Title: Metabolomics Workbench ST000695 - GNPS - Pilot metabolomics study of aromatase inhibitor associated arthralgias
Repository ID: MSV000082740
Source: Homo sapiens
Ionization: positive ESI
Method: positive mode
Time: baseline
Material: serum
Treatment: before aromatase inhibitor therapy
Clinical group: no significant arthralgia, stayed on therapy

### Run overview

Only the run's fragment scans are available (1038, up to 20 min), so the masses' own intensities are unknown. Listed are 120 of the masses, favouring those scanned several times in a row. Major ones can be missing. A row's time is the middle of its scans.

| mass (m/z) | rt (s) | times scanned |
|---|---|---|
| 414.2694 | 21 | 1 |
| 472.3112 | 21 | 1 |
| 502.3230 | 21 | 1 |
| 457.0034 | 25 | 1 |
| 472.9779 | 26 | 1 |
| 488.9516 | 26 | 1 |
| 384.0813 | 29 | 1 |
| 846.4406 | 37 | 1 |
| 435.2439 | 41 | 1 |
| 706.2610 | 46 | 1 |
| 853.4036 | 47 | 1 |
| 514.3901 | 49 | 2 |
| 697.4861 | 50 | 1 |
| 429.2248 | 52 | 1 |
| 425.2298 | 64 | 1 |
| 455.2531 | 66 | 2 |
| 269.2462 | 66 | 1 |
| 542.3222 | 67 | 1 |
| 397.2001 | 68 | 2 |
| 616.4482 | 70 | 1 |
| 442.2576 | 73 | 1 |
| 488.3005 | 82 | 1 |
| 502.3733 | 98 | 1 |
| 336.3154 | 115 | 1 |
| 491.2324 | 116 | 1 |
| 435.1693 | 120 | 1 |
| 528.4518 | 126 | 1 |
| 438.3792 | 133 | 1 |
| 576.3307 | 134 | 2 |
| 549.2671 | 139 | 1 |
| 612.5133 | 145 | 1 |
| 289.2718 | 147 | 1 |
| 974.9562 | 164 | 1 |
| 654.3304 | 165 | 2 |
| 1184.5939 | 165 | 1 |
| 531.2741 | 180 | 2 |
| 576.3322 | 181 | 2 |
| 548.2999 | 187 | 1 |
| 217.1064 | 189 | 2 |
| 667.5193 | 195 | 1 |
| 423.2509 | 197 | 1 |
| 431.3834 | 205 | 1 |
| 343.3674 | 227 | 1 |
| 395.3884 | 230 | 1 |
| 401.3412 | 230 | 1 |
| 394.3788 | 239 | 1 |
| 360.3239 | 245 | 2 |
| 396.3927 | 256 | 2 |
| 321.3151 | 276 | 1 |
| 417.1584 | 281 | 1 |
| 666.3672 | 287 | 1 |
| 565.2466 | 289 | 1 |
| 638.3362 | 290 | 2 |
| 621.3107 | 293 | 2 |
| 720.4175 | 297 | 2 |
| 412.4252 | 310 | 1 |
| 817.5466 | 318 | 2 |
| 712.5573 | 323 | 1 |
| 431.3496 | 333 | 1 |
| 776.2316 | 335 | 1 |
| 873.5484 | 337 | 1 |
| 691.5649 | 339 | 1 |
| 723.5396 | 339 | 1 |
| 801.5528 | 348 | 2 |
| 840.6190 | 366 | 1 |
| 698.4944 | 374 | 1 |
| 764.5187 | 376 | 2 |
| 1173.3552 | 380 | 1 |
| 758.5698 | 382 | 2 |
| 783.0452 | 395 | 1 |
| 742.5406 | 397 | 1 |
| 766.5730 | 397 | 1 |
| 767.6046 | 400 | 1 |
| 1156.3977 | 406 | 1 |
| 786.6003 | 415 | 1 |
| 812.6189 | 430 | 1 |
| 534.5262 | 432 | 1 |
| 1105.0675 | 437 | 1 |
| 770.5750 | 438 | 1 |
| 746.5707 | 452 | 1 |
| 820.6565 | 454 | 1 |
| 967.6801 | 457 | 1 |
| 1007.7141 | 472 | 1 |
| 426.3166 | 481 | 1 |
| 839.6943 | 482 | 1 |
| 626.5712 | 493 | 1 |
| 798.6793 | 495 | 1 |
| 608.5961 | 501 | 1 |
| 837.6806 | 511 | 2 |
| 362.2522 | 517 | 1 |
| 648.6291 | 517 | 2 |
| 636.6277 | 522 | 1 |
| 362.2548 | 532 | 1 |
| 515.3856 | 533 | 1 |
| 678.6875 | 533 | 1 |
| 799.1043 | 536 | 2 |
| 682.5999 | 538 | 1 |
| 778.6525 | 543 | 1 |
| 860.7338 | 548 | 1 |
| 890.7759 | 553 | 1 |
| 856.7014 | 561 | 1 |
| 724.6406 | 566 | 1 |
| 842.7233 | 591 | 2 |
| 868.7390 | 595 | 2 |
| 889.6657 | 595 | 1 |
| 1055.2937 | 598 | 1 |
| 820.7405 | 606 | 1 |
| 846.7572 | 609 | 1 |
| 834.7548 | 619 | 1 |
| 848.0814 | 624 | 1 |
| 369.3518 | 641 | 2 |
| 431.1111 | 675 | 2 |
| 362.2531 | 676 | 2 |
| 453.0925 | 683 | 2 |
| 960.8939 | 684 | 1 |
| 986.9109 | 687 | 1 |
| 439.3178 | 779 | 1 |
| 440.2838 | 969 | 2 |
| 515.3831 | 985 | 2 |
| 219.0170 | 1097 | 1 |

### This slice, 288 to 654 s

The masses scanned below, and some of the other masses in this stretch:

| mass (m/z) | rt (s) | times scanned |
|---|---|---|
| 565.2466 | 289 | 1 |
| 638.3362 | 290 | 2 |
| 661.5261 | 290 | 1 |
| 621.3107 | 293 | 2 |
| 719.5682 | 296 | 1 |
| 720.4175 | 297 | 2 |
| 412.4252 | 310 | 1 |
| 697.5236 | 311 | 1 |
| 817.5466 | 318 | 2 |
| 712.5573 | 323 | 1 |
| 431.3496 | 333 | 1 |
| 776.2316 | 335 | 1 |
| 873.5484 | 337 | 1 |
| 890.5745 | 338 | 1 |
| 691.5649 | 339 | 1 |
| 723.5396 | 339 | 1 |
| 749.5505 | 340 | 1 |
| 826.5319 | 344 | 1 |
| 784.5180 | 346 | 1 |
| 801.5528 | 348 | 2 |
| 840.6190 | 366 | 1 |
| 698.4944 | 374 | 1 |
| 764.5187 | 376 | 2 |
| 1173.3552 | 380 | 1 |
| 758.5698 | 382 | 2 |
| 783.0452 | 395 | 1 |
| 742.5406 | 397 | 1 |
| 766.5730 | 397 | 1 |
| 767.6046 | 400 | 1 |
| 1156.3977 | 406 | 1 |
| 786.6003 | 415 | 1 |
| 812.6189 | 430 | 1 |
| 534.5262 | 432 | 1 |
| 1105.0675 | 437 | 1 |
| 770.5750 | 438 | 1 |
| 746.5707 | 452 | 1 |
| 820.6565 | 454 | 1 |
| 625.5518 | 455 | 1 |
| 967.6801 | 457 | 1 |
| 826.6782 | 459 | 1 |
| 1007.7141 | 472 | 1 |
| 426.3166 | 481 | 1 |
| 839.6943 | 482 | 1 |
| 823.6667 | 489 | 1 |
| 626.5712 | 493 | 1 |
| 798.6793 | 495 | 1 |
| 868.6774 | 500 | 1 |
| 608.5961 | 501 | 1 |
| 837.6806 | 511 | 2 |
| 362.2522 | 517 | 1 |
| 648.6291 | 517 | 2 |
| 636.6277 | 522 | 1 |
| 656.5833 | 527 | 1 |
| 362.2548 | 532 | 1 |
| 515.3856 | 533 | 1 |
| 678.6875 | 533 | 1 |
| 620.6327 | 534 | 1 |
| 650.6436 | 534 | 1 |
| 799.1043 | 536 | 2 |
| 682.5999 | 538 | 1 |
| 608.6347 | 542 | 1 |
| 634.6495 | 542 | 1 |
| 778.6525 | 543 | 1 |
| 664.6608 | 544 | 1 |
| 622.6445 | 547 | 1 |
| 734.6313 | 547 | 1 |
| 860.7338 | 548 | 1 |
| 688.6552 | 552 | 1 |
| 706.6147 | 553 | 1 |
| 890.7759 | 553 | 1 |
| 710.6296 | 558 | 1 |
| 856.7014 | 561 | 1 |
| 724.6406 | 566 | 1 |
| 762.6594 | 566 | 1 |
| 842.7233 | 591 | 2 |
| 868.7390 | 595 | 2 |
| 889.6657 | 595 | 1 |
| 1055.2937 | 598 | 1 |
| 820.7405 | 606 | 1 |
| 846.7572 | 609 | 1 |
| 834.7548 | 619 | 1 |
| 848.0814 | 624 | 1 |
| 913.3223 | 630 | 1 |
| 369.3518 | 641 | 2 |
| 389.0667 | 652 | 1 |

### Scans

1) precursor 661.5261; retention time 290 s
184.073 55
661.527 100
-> C36H74N2O6P+; most likely C36H73N2O6P as [M+H]+. No structure assigned.
Peak formulas, by exact mass: 661.527: precursor | 184.073: C5H15NO4P+

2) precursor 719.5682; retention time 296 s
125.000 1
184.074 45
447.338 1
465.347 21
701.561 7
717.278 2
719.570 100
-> C39H80N2O7P+; most likely C39H79N2O7P as [M+H]+. No structure assigned.
Peak formulas, by exact mass: 719.570: precursor | 701.561: C39H78N2O6P+ | 465.347: C23H50N2O5P+ | 184.074: C5H15NO4P+

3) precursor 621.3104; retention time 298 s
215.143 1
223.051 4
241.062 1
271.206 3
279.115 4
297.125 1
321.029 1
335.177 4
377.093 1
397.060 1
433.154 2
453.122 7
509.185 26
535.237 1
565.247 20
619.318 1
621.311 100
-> C33H51O7P2+; most likely C33H50O7P2 as [M+H]+. No structure assigned.
Peak formulas, by exact mass: 621.311: precursor | 565.247: C29H43O7P2+ | 509.185: C25H35O7P2+ | 453.122: C21H27O7P2+ | 433.154: C19H31O7P2+ | 397.060: C17H19O7P2+ | 271.206: C19H27O+ | 223.051: C11H12O3P+ | 215.143: C15H19O+

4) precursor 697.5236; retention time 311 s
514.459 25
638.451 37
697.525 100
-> Lipid SM 32:1;O2 (C37H75N2O6P, [M+Na]+); chains and positions are not fixed.
Peak formulas, by exact mass: 697.525: precursor | 638.451: C34H66NNaO6P+

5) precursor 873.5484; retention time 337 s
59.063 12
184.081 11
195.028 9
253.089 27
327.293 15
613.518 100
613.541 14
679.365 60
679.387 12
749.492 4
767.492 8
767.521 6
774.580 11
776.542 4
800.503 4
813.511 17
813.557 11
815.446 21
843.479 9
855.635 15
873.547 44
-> Probably PI 37:4, C46H81O13P, as [M+H]+.

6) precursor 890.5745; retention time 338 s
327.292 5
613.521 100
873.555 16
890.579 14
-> Appears at about the same time as scan 5, and together they fit one molecule, C46H81O13P, as [M+H]+ there and [M+NH4]+ here. The ion is then C46H85NO13P+.
Peak formulas, by exact mass: 890.579: precursor | 873.555: C46H82O13P+ | 613.521: C40H69O4+

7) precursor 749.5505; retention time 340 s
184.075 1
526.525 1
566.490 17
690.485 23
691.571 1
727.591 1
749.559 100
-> C41H79N2NaO6P+; most likely C41H79N2O6P as [M+Na]+. No structure assigned.
Peak formulas, by exact mass: 749.559: precursor | 690.485: C38H70NNaO6P+

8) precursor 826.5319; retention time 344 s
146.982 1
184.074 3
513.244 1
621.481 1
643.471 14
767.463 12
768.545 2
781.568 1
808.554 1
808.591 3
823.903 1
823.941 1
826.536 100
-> C46H78NNaO8P+; most likely C46H78NO8P as [M+Na]+. No structure assigned.
Peak formulas, by exact mass: 826.536: precursor | 767.463: C43H69NaO8P+

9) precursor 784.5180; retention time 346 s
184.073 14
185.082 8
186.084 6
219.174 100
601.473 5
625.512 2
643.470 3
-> Tentatively Irganox 3114, CC(C)(C)c1cc(Cn2c(=O)n(Cc3cc(C(C)(C)C)c(O)c(C(C)(C)C)c3)c(=O)n(Cc3cc(C(C)(C)C)c(O)c(C(C)(C)C)c3)c2=O)cc(C(C)(C)C)c1O (C48H69N3O6, [M+H]+).
Possible structures for C48H69N3O6 [M+H]+ (probability): 0.59 Irganox 3114, CC(C)(C)c1cc(Cn2c(=O)n(Cc3cc(C(C)(C)C)c(O)c(C(C)(C)C)c3)c(=O)n(Cc3cc(C(C)(C)C)c(O)c(C(C)(C)C)c3)c2=O)cc(C(C)(C)C)c1O | 0.03 CC(C)(C)c1cc(Cn2c(=O)n(Cc3cc(C(C)(C)C)c(O)c(C(C)(C)C)c3)c(=O)n(Cc3ccc(C(C)(C)C)c(O)c3C(C)(C)C)c2=O)cc(C(C)(C)C)c1O | 0.38 none of these
Peak formulas, by exact mass: 601.473: C40H61N2O2+ | 219.174: C15H23O+ | 185.082: C9H13O4+

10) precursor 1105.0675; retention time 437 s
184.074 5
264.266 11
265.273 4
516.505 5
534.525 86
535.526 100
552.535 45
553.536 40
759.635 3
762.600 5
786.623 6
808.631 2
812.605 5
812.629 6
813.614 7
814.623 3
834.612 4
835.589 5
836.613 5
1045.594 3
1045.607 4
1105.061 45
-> Ion formula probably C70H139N2O6+. What was isolated is the M+1 isotope of that ion.

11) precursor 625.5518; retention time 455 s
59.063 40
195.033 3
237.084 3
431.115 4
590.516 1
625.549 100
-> The ion is C37H73N2O5+. Another ion of the same compound would help confirm this.

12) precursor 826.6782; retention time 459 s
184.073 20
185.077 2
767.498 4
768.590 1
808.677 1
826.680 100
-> C47H93N3O6P+; most likely C47H89N2O6P as [M+NH4]+. No structure assigned.
Peak formulas, by exact mass: 826.680: precursor | 184.073: C5H15NO4P+

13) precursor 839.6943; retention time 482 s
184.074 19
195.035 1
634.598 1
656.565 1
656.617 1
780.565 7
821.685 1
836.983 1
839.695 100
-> C49H96N2O6P+; most likely C49H95N2O6P as [M+H]+. No structure assigned.
Peak formulas, by exact mass: 839.695: precursor | 821.685: C49H94N2O5P+ | 184.074: C5H15NO4P+

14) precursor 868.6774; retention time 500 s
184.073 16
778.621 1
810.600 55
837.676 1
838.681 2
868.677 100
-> A weak lead: PC 40:0, C48H96NO8P, [M+Na]+.
Peak formulas, by exact mass: 868.677: precursor | 810.600: C44H86NNaO8P+

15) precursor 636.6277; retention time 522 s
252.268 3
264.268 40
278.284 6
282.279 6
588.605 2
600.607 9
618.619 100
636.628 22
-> [M+H]+ of Cer 18:1;O2/23:0, C41H81NO3 (rule-based lipid annotation).
Peak formulas, by exact mass: 636.628: precursor | 618.619: C41H80NO2+ | 600.607: C41H78NO+ | 282.279: C18H36NO+ | 278.284: C19H36N+ | 264.268: C18H34N+

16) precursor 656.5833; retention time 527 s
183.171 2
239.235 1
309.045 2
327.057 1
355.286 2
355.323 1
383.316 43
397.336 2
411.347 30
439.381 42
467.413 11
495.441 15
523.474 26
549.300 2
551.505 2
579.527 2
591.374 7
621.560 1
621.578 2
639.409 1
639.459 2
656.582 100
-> Lipid: TG 36:0 (C39H74O6, [M+NH4]+). Only the total of carbons and double bonds is known.
Peak formulas, by exact mass: 656.582: precursor | 551.505: C35H67O4+ | 523.474: C33H63O4+ | 495.441: C31H59O4+ | 467.413: C29H55O4+ | 439.381: C27H51O4+ | 411.347: C25H47O4+ | 383.316: C23H43O4+ | 355.286: C21H39O4+

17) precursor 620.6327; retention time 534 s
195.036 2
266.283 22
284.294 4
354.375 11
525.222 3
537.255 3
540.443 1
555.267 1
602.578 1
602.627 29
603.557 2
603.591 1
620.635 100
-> The ion is C41H82NO2+.
Possible structures for C41H81NO2 [M+H]+ (probability): 0.21 CCCCCCCCCCCCCC=CC(O)C(C)NC(=O)CCCCCCCCCCCCCCCCCCCCCC (in silico) | 0.79 none of these
Peak formulas, by exact mass: 620.635: precursor | 602.627: C41H80NO+ | 354.375: C23H48NO+ | 284.294: C18H38NO+ | 266.283: C18H36N+

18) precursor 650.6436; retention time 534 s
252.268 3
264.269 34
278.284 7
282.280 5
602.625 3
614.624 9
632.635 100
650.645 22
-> Lipid: Cer 18:1;O2/24:0 (C42H83NO3, [M+H]+). Double-bond positions are not determined.
Peak formulas, by exact mass: 650.645: precursor | 632.635: C42H82NO2+ | 614.624: C42H80NO+ | 282.280: C18H36NO+ | 278.284: C19H36N+ | 264.269: C18H34N+

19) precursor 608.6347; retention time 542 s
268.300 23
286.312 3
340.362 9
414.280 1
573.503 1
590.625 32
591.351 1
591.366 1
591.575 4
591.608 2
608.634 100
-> C40H82NO2+; most likely C40H81NO2 as [M+H]+. No structure assigned. Class: Fatty Acyls.
Peak formulas, by exact mass: 608.634: precursor | 591.608: C40H79O2+ | 590.625: C40H80NO+ | 286.312: C18H40NO+ | 268.300: C18H38N+

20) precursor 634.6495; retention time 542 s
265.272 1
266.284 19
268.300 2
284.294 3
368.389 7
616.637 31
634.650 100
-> The ion is C42H84NO2+.
Peak formulas, by exact mass: 634.650: precursor | 616.637: C42H82NO+ | 368.389: C24H50NO+ | 284.294: C18H38NO+ | 268.300: C18H38N+ | 266.284: C18H36N+

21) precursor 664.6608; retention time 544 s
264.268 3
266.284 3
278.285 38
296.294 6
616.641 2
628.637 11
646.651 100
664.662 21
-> C43H86NO3+; most likely C43H85NO3 as [M+H]+. No structure assigned.
Peak formulas, by exact mass: 664.662: precursor | 646.651: C43H84NO2+ | 628.637: C43H82NO+ | 296.294: C19H38NO+ | 278.285: C19H36N+

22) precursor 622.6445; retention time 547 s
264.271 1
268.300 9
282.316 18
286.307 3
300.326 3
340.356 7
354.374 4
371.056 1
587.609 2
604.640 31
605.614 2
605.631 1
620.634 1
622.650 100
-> C41H84NO2+; most likely C41H83NO2 as [M+H]+. No structure assigned.
Possible structures for C41H83NO2 [M+H]+ (probability): 0.11 CCCCCCCCCCCCCCCCCCCCCCC(=O)NC(C)C(O)CCCCCCCCCCCCCCC (in silico) | 0.89 none of these
Peak formulas, by exact mass: 622.650: precursor | 604.640: C41H82NO+ | 587.609: C41H79O+ | 354.374: C23H48NO+ | 340.356: C22H46NO+ | 300.326: C19H42NO+ | 282.316: C19H40N+ | 268.300: C18H38N+

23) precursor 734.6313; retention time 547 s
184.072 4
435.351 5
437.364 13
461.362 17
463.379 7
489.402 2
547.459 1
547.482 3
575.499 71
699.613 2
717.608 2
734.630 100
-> Lipid: TG 42:3 (C45H80O6, [M+NH4]+).
Peak formulas, by exact mass: 734.630: precursor | 463.379: C29H51O4+ | 461.362: C29H49O4+ | 437.364: C27H49O4+ | 435.351: C27H47O4+

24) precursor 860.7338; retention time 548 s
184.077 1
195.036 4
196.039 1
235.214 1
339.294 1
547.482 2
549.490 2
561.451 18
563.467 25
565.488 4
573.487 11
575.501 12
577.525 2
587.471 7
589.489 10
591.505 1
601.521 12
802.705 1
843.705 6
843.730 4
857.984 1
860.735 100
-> The ion is C53H98NO7+. Class: Glycerolipids.
Peak formulas, by exact mass: 860.735: precursor | 843.730: C53H97NO6+• | 843.705: C53H95O7+ | 601.521: C39H69O4+ | 587.471: C37H63O5+ | 575.501: C37H67O4+ | 573.487: C37H65O4+ | 563.467: C35H63O5+ | 561.451: C35H61O5+ | 549.490: C35H65O4+

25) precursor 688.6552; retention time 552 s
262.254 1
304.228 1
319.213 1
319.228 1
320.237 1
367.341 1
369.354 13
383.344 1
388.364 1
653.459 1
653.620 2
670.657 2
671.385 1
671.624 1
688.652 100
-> Neutral losses: H2O + NH3 to 653.620. Ranked ion formulas (unconfirmed): C45H86NO3+, score 0.16.

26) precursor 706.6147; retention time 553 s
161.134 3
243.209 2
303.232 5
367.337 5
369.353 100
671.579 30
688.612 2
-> Lipid CE 20:4;O (C47H76O3, [M+NH4]+); chains and positions are not fixed.
Peak formulas, by exact mass: 671.579: C47H75O2+ | 369.353: C27H45+ | 367.337: C27H43+ | 303.232: C20H31O2+

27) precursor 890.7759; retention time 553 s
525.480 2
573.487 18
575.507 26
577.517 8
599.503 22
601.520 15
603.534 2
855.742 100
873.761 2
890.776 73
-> C55H104NO7+; most likely C55H100O7 as [M+NH4]+. No structure assigned. Class: Glycerolipids.
Peak formulas, by exact mass: 890.776: precursor | 855.742: C55H99O6+ | 601.520: C39H69O4+ | 577.517: C37H69O4+ | 575.507: C37H67O4+ | 573.487: C37H65O4+

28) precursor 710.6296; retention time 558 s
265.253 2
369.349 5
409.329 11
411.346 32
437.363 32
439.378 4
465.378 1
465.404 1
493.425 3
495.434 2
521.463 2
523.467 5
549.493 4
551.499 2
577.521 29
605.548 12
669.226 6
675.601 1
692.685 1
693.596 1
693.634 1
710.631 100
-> [M+NH4]+ of TG 40:1, C43H80O6 (rule-based lipid annotation).
Peak formulas, by exact mass: 710.631: precursor | 605.548: C39H73O4+ | 577.521: C37H69O4+ | 493.425: C31H57O4+ | 439.378: C27H51O4+ | 437.363: C27H49O4+ | 411.346: C25H47O4+ | 409.329: C25H45O4+ | 265.253: C18H33O+

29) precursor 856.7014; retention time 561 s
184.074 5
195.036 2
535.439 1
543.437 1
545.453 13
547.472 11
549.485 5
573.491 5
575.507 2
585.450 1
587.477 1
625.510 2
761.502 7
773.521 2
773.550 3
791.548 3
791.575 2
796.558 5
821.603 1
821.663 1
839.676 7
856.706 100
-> Neutral losses: NH3 to 839.676, H2O + NH3 to 821.663.

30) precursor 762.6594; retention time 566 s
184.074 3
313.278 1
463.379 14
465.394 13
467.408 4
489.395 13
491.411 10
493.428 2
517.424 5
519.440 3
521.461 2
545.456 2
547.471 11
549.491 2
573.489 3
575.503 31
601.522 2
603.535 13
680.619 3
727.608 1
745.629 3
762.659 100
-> Level 3: TG 44:3 | C47H84O6 | [M+NH4]+.
Peak formulas, by exact mass: 762.659: precursor | 680.619: C42H82NO5+ | 603.535: C39H71O4+ | 601.522: C39H69O4+ | 575.503: C37H67O4+ | 573.489: C37H65O4+ | 549.491: C35H65O4+ | 547.471: C35H63O4+ | 545.456: C35H61O4+ | 519.440: C33H59O4+ | 517.424: C33H57O4+ | 493.428: C31H57O4+ | 491.411: C31H55O4+ | 489.395: C31H53O4+ | 467.408: C29H55O4+ | 465.394: C29H53O4+ | 463.379: C29H51O4+

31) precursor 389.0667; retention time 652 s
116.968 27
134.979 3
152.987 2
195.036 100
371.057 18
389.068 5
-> The ion at 195.036 would be the monomer if this is a proton-bound dimer. Neutral losses: H2O to 371.057. Ranked ion formulas (unconfirmed): C13H18N4O6PS+, score 0.11.

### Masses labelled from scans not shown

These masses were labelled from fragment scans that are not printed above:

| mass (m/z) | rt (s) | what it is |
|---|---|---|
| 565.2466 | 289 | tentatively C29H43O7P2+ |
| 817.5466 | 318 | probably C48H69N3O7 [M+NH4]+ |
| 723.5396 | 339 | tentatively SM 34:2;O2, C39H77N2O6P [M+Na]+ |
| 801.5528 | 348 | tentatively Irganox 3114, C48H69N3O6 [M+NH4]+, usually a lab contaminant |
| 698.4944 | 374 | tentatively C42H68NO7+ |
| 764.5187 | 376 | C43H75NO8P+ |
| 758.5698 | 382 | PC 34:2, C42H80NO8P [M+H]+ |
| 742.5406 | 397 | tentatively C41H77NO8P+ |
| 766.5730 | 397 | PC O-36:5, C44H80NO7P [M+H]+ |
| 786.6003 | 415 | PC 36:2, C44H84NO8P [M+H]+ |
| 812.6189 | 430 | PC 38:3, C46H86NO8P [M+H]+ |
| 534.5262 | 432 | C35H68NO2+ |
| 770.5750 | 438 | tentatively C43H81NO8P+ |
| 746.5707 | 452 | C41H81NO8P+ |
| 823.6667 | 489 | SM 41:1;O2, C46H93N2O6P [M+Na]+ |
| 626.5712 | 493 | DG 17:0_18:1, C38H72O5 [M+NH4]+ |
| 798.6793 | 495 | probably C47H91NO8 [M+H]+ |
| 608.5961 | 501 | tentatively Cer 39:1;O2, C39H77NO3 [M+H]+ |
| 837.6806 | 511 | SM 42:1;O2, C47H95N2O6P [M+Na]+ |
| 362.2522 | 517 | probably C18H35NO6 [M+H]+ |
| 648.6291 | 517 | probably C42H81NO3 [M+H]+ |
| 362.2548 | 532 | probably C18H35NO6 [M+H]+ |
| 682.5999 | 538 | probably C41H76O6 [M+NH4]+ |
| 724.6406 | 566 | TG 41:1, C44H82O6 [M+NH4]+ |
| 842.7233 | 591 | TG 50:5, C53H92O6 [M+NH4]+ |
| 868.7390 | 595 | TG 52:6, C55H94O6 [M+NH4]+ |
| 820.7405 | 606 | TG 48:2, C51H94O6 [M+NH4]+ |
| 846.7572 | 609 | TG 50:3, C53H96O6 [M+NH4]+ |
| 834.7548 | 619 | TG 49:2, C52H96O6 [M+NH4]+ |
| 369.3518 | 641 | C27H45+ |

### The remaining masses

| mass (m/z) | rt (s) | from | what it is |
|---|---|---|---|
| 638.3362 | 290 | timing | probably [M+NH4]+ of the molecule that gives 621.3107 (C33H50O7P2) |
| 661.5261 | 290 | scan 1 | probably C36H73N2O6P [M+H]+ |
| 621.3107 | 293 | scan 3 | probably C33H50O7P2 [M+H]+ |
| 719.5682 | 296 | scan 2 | probably C39H79N2O7P [M+H]+ |
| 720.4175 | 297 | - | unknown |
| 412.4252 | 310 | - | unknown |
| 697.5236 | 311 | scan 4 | SM 32:1;O2, C37H75N2O6P [M+Na]+ |
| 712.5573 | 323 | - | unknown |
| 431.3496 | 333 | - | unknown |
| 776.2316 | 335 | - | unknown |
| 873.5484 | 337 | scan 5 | likely PI 37:4, C46H81O13P [M+H]+ |
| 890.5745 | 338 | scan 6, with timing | probably [M+NH4]+ of the molecule that gives 873.5484 (likely PI 37:4) |
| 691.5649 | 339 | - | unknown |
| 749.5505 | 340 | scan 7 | probably C41H79N2O6P [M+Na]+ |
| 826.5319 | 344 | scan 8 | probably C46H78NO8P [M+Na]+ |
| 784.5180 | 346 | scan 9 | tentatively Irganox 3114, C48H69N3O6 [M+H]+, usually a lab contaminant |
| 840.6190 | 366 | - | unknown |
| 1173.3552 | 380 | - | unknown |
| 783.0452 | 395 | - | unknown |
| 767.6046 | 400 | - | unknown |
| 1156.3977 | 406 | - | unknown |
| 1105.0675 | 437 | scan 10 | perhaps an isotope peak of C70H139N2O6+ |
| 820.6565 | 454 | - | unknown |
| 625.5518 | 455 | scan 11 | probably C37H73N2O5+ |
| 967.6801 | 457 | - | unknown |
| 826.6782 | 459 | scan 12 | probably C47H89N2O6P [M+NH4]+ |
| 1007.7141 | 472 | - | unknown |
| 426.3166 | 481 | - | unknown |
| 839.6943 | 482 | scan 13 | probably C49H95N2O6P [M+H]+ |
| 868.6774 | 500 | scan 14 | tentatively PC 40:0, C48H96NO8P [M+Na]+ |
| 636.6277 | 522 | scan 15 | Cer 18:1;O2/23:0, C41H81NO3 [M+H]+ |
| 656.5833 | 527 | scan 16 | TG 36:0, C39H74O6 [M+NH4]+ |
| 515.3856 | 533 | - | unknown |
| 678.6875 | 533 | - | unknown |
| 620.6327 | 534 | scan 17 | C41H82NO2+ |
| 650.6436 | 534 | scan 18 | Cer 18:1;O2/24:0, C42H83NO3 [M+H]+ |
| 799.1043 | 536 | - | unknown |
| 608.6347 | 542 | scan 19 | probably C40H81NO2 [M+H]+ |
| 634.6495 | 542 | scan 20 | C42H84NO2+ |
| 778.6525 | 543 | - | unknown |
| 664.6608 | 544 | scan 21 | probably C43H85NO3 [M+H]+ |
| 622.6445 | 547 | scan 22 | probably C41H83NO2 [M+H]+ |
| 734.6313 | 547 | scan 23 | TG 42:3, C45H80O6 [M+NH4]+ |
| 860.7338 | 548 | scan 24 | C53H98NO7+ |
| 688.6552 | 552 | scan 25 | unknown |
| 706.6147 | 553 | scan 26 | CE 20:4;O, C47H76O3 [M+NH4]+ |
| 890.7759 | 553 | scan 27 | probably C55H100O7 [M+NH4]+ |
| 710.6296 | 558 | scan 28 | TG 40:1, C43H80O6 [M+NH4]+ |
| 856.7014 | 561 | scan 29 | unknown |
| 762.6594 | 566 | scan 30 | TG 44:3, C47H84O6 [M+NH4]+ |
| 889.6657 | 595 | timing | probably [M+K]+ of the molecule that gives 868.7390 (TG 52:6) |
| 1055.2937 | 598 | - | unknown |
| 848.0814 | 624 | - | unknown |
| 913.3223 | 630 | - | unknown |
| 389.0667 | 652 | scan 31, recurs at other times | unknown (perhaps background, or a peak's tail) |

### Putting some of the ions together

- At 293 s, 2 masses probably come from one molecule, C33H50O7P2: 621.3107 [M+H]+ and 638.3362 [M+NH4]+.
- At 337 s, 2 masses probably come from one molecule, likely PI 37:4 (C46H81O13P): 873.5484 [M+H]+ and 890.5745 [M+NH4]+.
- At 595 s, 2 masses probably come from one molecule, TG 52:6 (C55H94O6): 868.7390 [M+NH4]+ and 889.6657 [M+K]+.